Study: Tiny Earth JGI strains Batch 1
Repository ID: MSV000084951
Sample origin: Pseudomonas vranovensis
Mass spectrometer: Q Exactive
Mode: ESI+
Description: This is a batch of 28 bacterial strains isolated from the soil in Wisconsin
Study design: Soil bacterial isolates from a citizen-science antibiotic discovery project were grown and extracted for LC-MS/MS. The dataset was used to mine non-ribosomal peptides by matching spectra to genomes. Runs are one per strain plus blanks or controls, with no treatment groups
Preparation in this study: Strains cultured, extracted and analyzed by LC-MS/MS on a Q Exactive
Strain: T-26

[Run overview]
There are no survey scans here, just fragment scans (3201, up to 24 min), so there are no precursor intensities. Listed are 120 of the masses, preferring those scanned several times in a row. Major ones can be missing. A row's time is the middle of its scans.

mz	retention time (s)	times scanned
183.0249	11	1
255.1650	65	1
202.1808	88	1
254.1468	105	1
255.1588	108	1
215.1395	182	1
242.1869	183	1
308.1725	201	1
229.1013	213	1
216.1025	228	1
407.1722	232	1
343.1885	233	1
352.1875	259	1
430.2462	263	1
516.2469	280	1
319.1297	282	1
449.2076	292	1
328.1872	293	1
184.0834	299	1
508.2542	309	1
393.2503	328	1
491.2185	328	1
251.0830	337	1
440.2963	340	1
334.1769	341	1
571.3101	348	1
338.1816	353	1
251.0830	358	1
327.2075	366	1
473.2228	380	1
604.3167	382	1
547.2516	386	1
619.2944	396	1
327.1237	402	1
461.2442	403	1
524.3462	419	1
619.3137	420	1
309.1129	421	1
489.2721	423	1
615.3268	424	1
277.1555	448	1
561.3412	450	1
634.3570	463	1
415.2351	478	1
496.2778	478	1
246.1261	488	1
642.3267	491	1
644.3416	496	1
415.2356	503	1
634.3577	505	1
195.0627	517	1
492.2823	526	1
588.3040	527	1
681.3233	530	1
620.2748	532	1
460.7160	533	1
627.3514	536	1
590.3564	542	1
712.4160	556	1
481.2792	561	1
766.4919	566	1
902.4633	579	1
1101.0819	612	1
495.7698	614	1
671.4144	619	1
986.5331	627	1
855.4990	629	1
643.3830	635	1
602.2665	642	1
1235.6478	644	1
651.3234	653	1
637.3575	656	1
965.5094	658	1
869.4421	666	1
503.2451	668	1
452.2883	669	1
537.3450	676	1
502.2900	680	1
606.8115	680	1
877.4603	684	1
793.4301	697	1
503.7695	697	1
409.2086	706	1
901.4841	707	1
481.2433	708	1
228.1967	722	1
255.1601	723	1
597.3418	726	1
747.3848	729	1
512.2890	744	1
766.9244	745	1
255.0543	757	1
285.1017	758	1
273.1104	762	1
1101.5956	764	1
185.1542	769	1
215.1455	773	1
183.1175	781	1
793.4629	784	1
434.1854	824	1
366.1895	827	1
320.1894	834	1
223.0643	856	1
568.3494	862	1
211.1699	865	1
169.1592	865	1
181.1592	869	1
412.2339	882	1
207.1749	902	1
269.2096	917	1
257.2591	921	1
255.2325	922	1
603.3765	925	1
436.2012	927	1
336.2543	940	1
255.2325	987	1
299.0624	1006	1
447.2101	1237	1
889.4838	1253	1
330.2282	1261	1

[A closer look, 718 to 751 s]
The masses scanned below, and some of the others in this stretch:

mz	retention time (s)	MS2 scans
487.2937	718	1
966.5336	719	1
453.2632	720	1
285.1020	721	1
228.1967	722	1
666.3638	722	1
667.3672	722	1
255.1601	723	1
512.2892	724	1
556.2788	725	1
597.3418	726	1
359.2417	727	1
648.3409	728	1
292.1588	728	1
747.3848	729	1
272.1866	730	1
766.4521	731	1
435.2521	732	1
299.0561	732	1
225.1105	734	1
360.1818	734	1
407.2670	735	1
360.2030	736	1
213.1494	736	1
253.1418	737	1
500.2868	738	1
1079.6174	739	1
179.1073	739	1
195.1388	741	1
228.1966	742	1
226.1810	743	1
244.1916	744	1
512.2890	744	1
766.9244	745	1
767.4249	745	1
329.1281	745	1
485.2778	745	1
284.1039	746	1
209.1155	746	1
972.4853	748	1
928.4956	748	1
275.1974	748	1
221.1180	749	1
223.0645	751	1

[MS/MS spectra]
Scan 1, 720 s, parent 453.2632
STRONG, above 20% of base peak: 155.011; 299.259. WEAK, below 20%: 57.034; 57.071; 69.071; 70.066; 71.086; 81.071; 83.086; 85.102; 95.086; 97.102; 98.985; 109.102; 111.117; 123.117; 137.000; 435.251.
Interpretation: Tentative composition C21H42O8P+. Class: Glycerophospholipids.
Peak formulas, by exact mass:
  m/z 435.251 C21H40O7P+ loss of H2O
  m/z 299.259 C18H35O3+
  m/z 155.011 C3H8O5P+
  m/z 123.117 C9H15+
  m/z 111.117 C8H15+
  m/z 109.102 C8H13+
  m/z 98.985 H4O4P+
  m/z 97.102 C7H13+
  m/z 95.086 C7H11+
  m/z 85.102 C6H13+
  m/z 83.086 C6H11+
  m/z 81.071 C6H9+
  m/z 71.086 C5H11+
  m/z 69.071 C5H9+
  m/z 57.071 C4H9+
  m/z 57.034 C3H5O+

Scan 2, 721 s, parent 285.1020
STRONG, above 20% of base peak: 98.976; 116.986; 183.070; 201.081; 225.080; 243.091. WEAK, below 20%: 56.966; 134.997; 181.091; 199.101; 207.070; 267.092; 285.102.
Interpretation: Reads as calcium adduct ion (CaC12H21O5+).

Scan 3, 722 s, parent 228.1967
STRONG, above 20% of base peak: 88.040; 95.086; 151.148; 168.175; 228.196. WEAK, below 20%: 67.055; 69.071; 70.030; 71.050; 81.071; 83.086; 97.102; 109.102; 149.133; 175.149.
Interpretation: Likely formula C13H25NO2 ([M+H]+, ion C13H26NO2+).
Peak formulas, by exact mass:
  m/z 228.196 C13H26NO2+ (precursor)
  m/z 175.149 C13H19+ loss of 2 H2O + NH3
  m/z 168.175 C11H22N+ loss of C2H4O2
  m/z 151.148 C11H19+ loss of C2H7NO2
  m/z 109.102 C8H13+
  m/z 95.086 C7H11+
  m/z 88.040 C3H6NO2+
  m/z 83.086 C6H11+
  m/z 81.071 C6H9+
  m/z 69.071 C5H9+

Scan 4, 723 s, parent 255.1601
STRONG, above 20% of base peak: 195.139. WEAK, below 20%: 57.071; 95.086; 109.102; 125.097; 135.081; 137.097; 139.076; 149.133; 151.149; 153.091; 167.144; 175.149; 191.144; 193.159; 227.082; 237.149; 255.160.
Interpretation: Likely formula C14H22O4 ([M+H]+, ion C14H23O4+).
Peak formulas, by exact mass:
  m/z 255.160 C14H23O4+ (precursor)
  m/z 195.139 C12H19O2+ loss of C2H4O2
  m/z 167.144 C11H19O+ loss of C3H4O3
  m/z 151.149 C11H19+
  m/z 149.133 C11H17+
  m/z 139.076 C8H11O2+
  m/z 137.097 C9H13O+
  m/z 109.102 C8H13+
  m/z 95.086 C7H11+
  m/z 57.071 C4H9+

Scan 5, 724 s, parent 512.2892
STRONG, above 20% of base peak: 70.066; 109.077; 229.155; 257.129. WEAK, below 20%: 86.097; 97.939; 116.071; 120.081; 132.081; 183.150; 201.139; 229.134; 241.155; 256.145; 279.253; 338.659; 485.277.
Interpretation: Likely formula C27H37N5O5 ([M+H]+, ion C27H38N5O5+).
Peak formulas, by exact mass:
  m/z 485.277 C26H37N4O5+ loss of HCN
  m/z 257.129 C15H17N2O2+
  m/z 256.145 C15H18N3O+
  m/z 229.155 C11H21N2O3+
  m/z 229.134 C14H17N2O+
  m/z 201.139 C13H17N2+
  m/z 132.081 C9H10N+
  m/z 109.077 C6H9N2+
  m/z 70.066 C4H8N+

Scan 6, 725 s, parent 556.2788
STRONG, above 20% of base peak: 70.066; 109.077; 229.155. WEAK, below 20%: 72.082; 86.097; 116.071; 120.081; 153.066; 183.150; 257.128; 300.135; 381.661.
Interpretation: Fragments with one fitting formula: 153.066 C7H9N2O2+, 109.077 C6H9N2+.

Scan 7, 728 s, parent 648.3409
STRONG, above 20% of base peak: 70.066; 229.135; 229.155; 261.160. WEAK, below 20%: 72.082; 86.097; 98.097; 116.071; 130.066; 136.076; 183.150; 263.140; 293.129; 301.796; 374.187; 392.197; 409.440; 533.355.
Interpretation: Likely formula C35H45N5O7 ([M+H]+, ion C35H46N5O7+).
Peak formulas, by exact mass:
  m/z 392.197 C23H26N3O3+
  m/z 374.187 C23H24N3O2+
  m/z 293.129 C18H17N2O2+
  m/z 263.140 C14H19N2O3+
  m/z 261.160 C15H21N2O2+
  m/z 229.155 C11H21N2O3+
  m/z 229.135 C14H17N2O+
  m/z 183.150 C10H19N2O+
  m/z 136.076 C8H10NO+
  m/z 130.066 C9H8N+
  m/z 116.071 C5H10NO2+
  m/z 98.097 C6H12N+
  m/z 86.097 C5H12N+
  m/z 72.082 C4H10N+
  m/z 70.066 C4H8N+

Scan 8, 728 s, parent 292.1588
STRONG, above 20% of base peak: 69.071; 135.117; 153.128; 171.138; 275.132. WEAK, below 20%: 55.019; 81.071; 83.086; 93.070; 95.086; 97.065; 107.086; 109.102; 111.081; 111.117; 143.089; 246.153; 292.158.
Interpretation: Ion formula C13H26NO4S+; adduct and structure open. Class: Carboxylic acids and derivatives.
Peak formulas, by exact mass:
  m/z 292.158 C13H26NO4S+ (precursor)
  m/z 275.132 C13H23O4S+ loss of NH3
  m/z 246.153 C12H24NO2S+ loss of CH2O2
  m/z 171.138 C10H19O2+
  m/z 153.128 C10H17O+
  m/z 143.089 C8H15S+
  m/z 135.117 C10H15+
  m/z 111.117 C8H15+
  m/z 111.081 C7H11O+
  m/z 109.102 C8H13+
  m/z 107.086 C8H11+
  m/z 97.065 C6H9O+
  m/z 95.086 C7H11+
  m/z 93.070 C7H9+
  m/z 83.086 C6H11+
  m/z 81.071 C6H9+
  m/z 69.071 C5H9+
  m/z 55.019 C3H3O+

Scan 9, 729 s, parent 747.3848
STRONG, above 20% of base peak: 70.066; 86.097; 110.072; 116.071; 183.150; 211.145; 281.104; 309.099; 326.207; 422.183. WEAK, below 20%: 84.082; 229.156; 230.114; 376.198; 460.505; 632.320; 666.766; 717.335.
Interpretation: Fragments with one fitting formula: 116.071 C5H10NO2+, 110.072 C5H8N3+, 86.097 C5H12N+. Possible markers: 110.072 (histidine immonium), 86.097 (leucine or isoleucine immonium).

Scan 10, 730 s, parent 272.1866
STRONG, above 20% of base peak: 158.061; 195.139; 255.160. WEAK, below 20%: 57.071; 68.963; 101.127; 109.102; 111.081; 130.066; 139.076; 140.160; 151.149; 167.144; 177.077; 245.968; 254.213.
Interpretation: Likely formula C14H22O4 ([M+NH4]+, ion C14H26NO4+).
Peak formulas, by exact mass:
  m/z 255.160 C14H23O4+ loss of NH3
  m/z 195.139 C12H19O2+ loss of C2H7NO2
  m/z 139.076 C8H11O2+
  m/z 109.102 C8H13+

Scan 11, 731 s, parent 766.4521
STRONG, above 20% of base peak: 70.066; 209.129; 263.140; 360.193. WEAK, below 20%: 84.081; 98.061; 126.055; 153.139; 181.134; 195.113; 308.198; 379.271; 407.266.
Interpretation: Likely formula C40H59N7O8 ([M+H]+, ion C40H60N7O8+).
Peak formulas, by exact mass:
  m/z 360.193 C19H26N3O4+
  m/z 308.198 C16H26N3O3+
  m/z 263.140 C14H19N2O3+
  m/z 209.129 C11H17N2O2+
  m/z 195.113 C10H15N2O2+
  m/z 181.134 C10H17N2O+
  m/z 153.139 C9H17N2+
  m/z 126.055 C6H8NO2+
  m/z 70.066 C4H8N+

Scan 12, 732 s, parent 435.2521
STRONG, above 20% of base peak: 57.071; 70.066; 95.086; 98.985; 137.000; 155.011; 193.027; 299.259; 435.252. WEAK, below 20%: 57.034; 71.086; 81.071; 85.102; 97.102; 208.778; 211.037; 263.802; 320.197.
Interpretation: Fragments with one fitting formula: 97.102 C7H13+, 95.086 C7H11+, 81.071 C6H9+.

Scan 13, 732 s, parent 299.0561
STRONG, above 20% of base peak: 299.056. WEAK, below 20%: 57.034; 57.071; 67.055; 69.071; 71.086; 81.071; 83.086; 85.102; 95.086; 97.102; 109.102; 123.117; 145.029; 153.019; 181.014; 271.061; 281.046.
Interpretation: Tentative composition C16H11O6+.

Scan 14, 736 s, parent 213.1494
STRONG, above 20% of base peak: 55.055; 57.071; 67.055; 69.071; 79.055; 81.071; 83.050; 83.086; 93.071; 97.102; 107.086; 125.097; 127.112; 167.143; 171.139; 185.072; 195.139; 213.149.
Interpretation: Ion formula C12H21O3+; adduct and structure open.
Peak formulas, by exact mass:
  m/z 213.149 C12H21O3+ (precursor)
  m/z 195.139 C12H19O2+ loss of H2O
  m/z 171.139 C10H19O2+ loss of C2H2O
  m/z 167.143 C11H19O+ loss of CH2O2
  m/z 127.112 C8H15O+ loss of C4H6O2
  m/z 125.097 C8H13O+ loss of C4H8O2
  m/z 107.086 C8H11+
  m/z 97.102 C7H13+
  m/z 93.071 C7H9+
  m/z 83.086 C6H11+
  m/z 83.050 C5H7O+
  m/z 81.071 C6H9+
  m/z 79.055 C6H7+
  m/z 69.071 C5H9+
  m/z 67.055 C5H7+
  m/z 57.071 C4H9+
  m/z 55.055 C4H7+

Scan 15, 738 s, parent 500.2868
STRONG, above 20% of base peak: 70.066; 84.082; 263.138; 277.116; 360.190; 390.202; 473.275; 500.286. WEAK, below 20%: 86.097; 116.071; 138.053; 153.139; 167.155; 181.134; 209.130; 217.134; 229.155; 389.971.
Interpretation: Precursor ion composition C24H37F3N5O3+; no structure assigned.
Peak formulas, by exact mass:
  m/z 500.286 C24H37F3N5O3+ (precursor)
  m/z 473.275 C23H36F3N4O3+ loss of HCN
  m/z 390.202 C18H27F3N3O3+
  m/z 360.190 C17H25F3N3O2+
  m/z 263.138 C12H18F3N2O+
  m/z 229.155 C11H21N2O3+
  m/z 217.134 C13H17N2O+
  m/z 167.155 C10H19N2+
  m/z 86.097 C5H12N+
  m/z 84.082 C5H10N+
  m/z 70.066 C4H8N+

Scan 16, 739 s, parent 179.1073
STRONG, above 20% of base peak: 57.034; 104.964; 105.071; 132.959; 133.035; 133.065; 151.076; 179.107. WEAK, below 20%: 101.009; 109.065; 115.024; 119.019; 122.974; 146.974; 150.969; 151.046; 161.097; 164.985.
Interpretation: Likely formula C11H14O2 ([M+H]+, ion C11H15O2+).
Peak formulas, by exact mass:
  m/z 179.107 C11H15O2+ (precursor)
  m/z 161.097 C11H13O+ loss of H2O
  m/z 151.076 C9H11O2+ loss of C2H4
  m/z 133.065 C9H9O+ loss of C2H6O
  m/z 109.065 C7H9O+ loss of C4H6O
  m/z 105.071 C8H9+ loss of C3H6O2
  m/z 57.034 C3H5O+

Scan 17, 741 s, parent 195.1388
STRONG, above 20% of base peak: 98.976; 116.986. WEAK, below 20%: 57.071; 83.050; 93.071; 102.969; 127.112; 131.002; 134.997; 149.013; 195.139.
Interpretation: Tentative composition C12H19O2+. Some main peaks are unassigned, so the spectrum may be mixed.

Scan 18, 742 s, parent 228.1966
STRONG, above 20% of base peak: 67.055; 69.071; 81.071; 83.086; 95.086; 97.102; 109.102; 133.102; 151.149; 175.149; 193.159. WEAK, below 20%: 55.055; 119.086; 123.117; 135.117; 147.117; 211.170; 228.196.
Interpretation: Ion formula C13H26NO2+; adduct and structure open. Class: Fatty Acyls.
Peak formulas, by exact mass:
  m/z 228.196 C13H26NO2+ (precursor)
  m/z 211.170 C13H23O2+ loss of NH3
  m/z 193.159 C13H21O+ loss of H2O + NH3
  m/z 175.149 C13H19+ loss of 2 H2O + NH3
  m/z 151.149 C11H19+ loss of C2H7NO2
  m/z 147.117 C11H15+
  m/z 135.117 C10H15+
  m/z 133.102 C10H13+
  m/z 123.117 C9H15+
  m/z 119.086 C9H11+
  m/z 109.102 C8H13+
  m/z 97.102 C7H13+
  m/z 95.086 C7H11+
  m/z 83.086 C6H11+
  m/z 81.071 C6H9+
  m/z 69.071 C5H9+
  m/z 67.055 C5H7+
  m/z 55.055 C4H7+

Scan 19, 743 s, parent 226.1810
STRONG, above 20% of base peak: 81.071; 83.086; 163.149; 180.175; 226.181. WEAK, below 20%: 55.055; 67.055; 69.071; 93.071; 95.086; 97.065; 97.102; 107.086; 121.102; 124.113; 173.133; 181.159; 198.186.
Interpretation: Ion formula C13H24NO2+; adduct and structure open.
Peak formulas, by exact mass:
  m/z 226.181 C13H24NO2+ (precursor)
  m/z 198.186 C12H24NO+ loss of CO
  m/z 181.159 C12H21O+ loss of CH3NO
  m/z 180.175 C12H22N+ loss of CH2O2
  m/z 173.133 C13H17+ loss of 2 H2O + NH3
  m/z 163.149 C12H19+ loss of CH5NO2
  m/z 124.113 C8H14N+
  m/z 121.102 C9H13+
  m/z 107.086 C8H11+
  m/z 97.102 C7H13+
  m/z 97.065 C6H9O+
  m/z 95.086 C7H11+
  m/z 93.071 C7H9+
  m/z 83.086 C6H11+
  m/z 81.071 C6H9+
  m/z 69.071 C5H9+
  m/z 67.055 C5H7+
  m/z 55.055 C4H7+

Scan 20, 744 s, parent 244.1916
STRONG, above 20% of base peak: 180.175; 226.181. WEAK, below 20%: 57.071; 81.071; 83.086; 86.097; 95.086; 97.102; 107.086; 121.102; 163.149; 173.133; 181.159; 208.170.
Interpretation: Likely formula C13H25NO3 ([M+H]+, ion C13H26NO3+). Class: Fatty Acyls.
Candidates for C13H25NO3 [M+H]+, with the chance of each:
  13-amino-13-oxotridecanoic acid, NC(=O)CCCCCCCCCCCC(=O)O (in silico): 21%
  other: 79%
Peak formulas, by exact mass:
  m/z 226.181 C13H24NO2+ loss of H2O
  m/z 208.170 C13H22NO+ loss of 2 H2O
  m/z 180.175 C12H22N+ loss of CH2O2 + H2O
  m/z 173.133 C13H17+
  m/z 163.149 C12H19+
  m/z 121.102 C9H13+
  m/z 107.086 C8H11+
  m/z 97.102 C7H13+
  m/z 95.086 C7H11+
  m/z 86.097 C5H12N+
  m/z 83.086 C6H11+
  m/z 81.071 C6H9+
  m/z 57.071 C4H9+

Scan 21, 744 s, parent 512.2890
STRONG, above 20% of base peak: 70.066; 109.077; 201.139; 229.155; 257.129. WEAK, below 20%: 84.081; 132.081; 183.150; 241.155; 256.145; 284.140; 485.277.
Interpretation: Likely formula C27H37N5O5 ([M+H]+, ion C27H38N5O5+).
Peak formulas, by exact mass:
  m/z 485.277 C26H37N4O5+ loss of HCN
  m/z 257.129 C15H17N2O2+
  m/z 256.145 C15H18N3O+
  m/z 241.155 C12H21N2O3+
  m/z 229.155 C11H21N2O3+
  m/z 201.139 C13H17N2+
  m/z 132.081 C9H10N+
  m/z 109.077 C6H9N2+
  m/z 70.066 C4H8N+

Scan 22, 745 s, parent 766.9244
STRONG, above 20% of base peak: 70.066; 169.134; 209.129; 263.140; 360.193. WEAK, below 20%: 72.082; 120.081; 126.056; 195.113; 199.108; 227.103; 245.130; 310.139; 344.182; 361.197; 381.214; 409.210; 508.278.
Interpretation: Fragments with one fitting formula: 169.134 C9H17N2O+, 126.056 C6H8NO2+, 120.081 C8H10N+.

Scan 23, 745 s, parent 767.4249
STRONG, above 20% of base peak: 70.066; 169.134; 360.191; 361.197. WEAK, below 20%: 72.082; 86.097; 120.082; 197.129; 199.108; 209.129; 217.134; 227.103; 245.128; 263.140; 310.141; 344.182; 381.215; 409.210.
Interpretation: Fragments with one fitting formula: 169.134 C9H17N2O+, 120.082 C8H10N+, 86.097 C5H12N+.

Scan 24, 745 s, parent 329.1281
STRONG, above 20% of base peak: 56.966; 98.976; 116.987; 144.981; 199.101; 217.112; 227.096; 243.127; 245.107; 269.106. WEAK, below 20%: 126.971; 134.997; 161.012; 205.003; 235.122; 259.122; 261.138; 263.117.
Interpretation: Reads as calcium adduct ion (CaC14H25O6+).

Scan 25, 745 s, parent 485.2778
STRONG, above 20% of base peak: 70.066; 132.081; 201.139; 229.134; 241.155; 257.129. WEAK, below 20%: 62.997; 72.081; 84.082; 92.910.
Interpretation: Ion formula C26H37N4O5+; adduct and structure open. Class: Carboxylic acids and derivatives.
Peak formulas, by exact mass:
  m/z 257.129 C15H17N2O2+
  m/z 241.155 C12H21N2O3+
  m/z 229.134 C14H17N2O+
  m/z 201.139 C13H17N2+
  m/z 132.081 C9H10N+
  m/z 84.082 C5H10N+
  m/z 70.066 C4H8N+

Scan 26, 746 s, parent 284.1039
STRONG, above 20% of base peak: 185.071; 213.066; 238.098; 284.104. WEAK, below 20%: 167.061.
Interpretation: Likely formula C15H13N3O3 ([M+H]+, ion C15H14N3O3+).
Candidates for C15H13N3O3 [M+H]+, with the chance of each:
  2-(9H-pyrido[3,4-b]indole-3-carbonylamino)propanoic acid, CC(NC(=O)c1cc2c(cn1)[nH]c1ccccc12)C(=O)O: 29%
  CC(NC(=O)c1nccc2c1[nH]c1ccccc12)C(=O)O (in silico): 15%
  other: 56%
Peak formulas, by exact mass:
  m/z 284.104 C15H14N3O3+ (precursor)
  m/z 238.098 C14H12N3O+ loss of CH2O2
  m/z 213.066 C12H9N2O2+ loss of C3H5NO
  m/z 185.071 C11H9N2O+ loss of C4H5NO2

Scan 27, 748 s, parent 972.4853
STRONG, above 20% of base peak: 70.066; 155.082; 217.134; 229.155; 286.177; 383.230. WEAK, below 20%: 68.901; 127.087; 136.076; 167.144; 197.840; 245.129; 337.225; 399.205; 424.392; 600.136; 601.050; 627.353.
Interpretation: Fragments with one fitting formula: 155.082 C7H11N2O2+, 136.076 C8H10NO+, 127.087 C6H11N2O+.

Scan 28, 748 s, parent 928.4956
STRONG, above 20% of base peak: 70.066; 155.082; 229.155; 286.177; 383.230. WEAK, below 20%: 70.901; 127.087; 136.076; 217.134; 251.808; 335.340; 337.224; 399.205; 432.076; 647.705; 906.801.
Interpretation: Fragments with one fitting formula: 155.082 C7H11N2O2+, 136.076 C8H10NO+, 127.087 C6H11N2O+.

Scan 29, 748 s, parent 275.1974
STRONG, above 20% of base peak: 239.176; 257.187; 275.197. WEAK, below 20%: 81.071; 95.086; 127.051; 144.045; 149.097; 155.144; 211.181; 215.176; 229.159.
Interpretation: Likely formula C13H26N2O4 ([M+H]+, ion C13H27N2O4+).
Peak formulas, by exact mass:
  m/z 275.197 C13H27N2O4+ (precursor)
  m/z 257.187 C13H25N2O3+ loss of H2O
  m/z 239.176 C13H23N2O2+ loss of 2 H2O
  m/z 215.176 C11H23N2O2+ loss of C2H4O2
  m/z 95.086 C7H11+
  m/z 81.071 C6H9+

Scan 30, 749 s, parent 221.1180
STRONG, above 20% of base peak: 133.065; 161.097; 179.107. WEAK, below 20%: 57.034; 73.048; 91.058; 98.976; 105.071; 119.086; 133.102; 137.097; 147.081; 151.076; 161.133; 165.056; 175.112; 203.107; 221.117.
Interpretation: Ion formula C13H17O3+; adduct and structure open.
Peak formulas, by exact mass:
  m/z 221.117 C13H17O3+ (precursor)
  m/z 203.107 C13H15O2+ loss of H2O
  m/z 179.107 C11H15O2+ loss of C2H2O
  m/z 175.112 C12H15O+ loss of CH2O2
  m/z 161.097 C11H13O+ loss of C2H4O2
  m/z 151.076 C9H11O2+ loss of C4H6O
  m/z 147.081 C10H11O+ loss of C3H6O2
  m/z 133.065 C9H9O+ loss of C4H8O2
  m/z 105.071 C8H9+

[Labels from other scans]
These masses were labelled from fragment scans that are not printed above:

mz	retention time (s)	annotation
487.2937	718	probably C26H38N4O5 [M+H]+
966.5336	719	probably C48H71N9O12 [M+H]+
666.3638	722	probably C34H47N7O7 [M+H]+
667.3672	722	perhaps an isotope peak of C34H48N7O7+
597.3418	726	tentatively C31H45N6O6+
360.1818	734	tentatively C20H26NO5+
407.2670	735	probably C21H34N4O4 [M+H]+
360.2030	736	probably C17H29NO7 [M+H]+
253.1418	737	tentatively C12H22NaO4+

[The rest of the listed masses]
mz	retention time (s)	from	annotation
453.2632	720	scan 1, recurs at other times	tentatively C21H42O8P+ (perhaps background, or a peak's tail)
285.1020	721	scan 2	probably a calcium adduct ion
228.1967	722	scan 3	probably C13H25NO2 [M+H]+
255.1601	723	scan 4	probably C14H22O4 [M+H]+
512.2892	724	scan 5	probably C27H37N5O5 [M+H]+
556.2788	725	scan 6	not assigned
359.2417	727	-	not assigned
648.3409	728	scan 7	probably C35H45N5O7 [M+H]+
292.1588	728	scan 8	C13H26NO4S+
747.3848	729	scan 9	not assigned
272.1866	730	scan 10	probably C14H22O4 [M+NH4]+
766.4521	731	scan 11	probably C40H59N7O8 [M+H]+
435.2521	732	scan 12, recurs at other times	not assigned (perhaps background, or a peak's tail)
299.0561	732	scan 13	tentatively C16H11O6+
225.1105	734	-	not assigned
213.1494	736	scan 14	C12H21O3+
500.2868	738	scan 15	C24H37F3N5O3+
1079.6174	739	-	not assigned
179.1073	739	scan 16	probably C11H14O2 [M+H]+
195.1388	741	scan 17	tentatively C12H19O2+ (the spectrum may be mixed)
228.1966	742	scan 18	C13H26NO2+
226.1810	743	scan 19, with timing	probably [M+H-H2O]+ of the molecule that gives 244.1916 (C13H25NO3)
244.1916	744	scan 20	probably C13H25NO3 [M+H]+
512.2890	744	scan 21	probably C27H37N5O5 [M+H]+
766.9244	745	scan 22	not assigned
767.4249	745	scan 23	not assigned
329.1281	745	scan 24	probably a calcium adduct ion
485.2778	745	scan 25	C26H37N4O5+
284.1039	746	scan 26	probably C15H13N3O3 [M+H]+
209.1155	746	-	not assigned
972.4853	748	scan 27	not assigned
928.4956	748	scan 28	not assigned
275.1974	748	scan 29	probably C13H26N2O4 [M+H]+
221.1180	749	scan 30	C13H17O3+
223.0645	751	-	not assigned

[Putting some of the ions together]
- At 744 s, 2 masses probably come from one molecule, C13H25NO3: 244.1916 [M+H]+ and 226.1810 [M+H-H2O]+.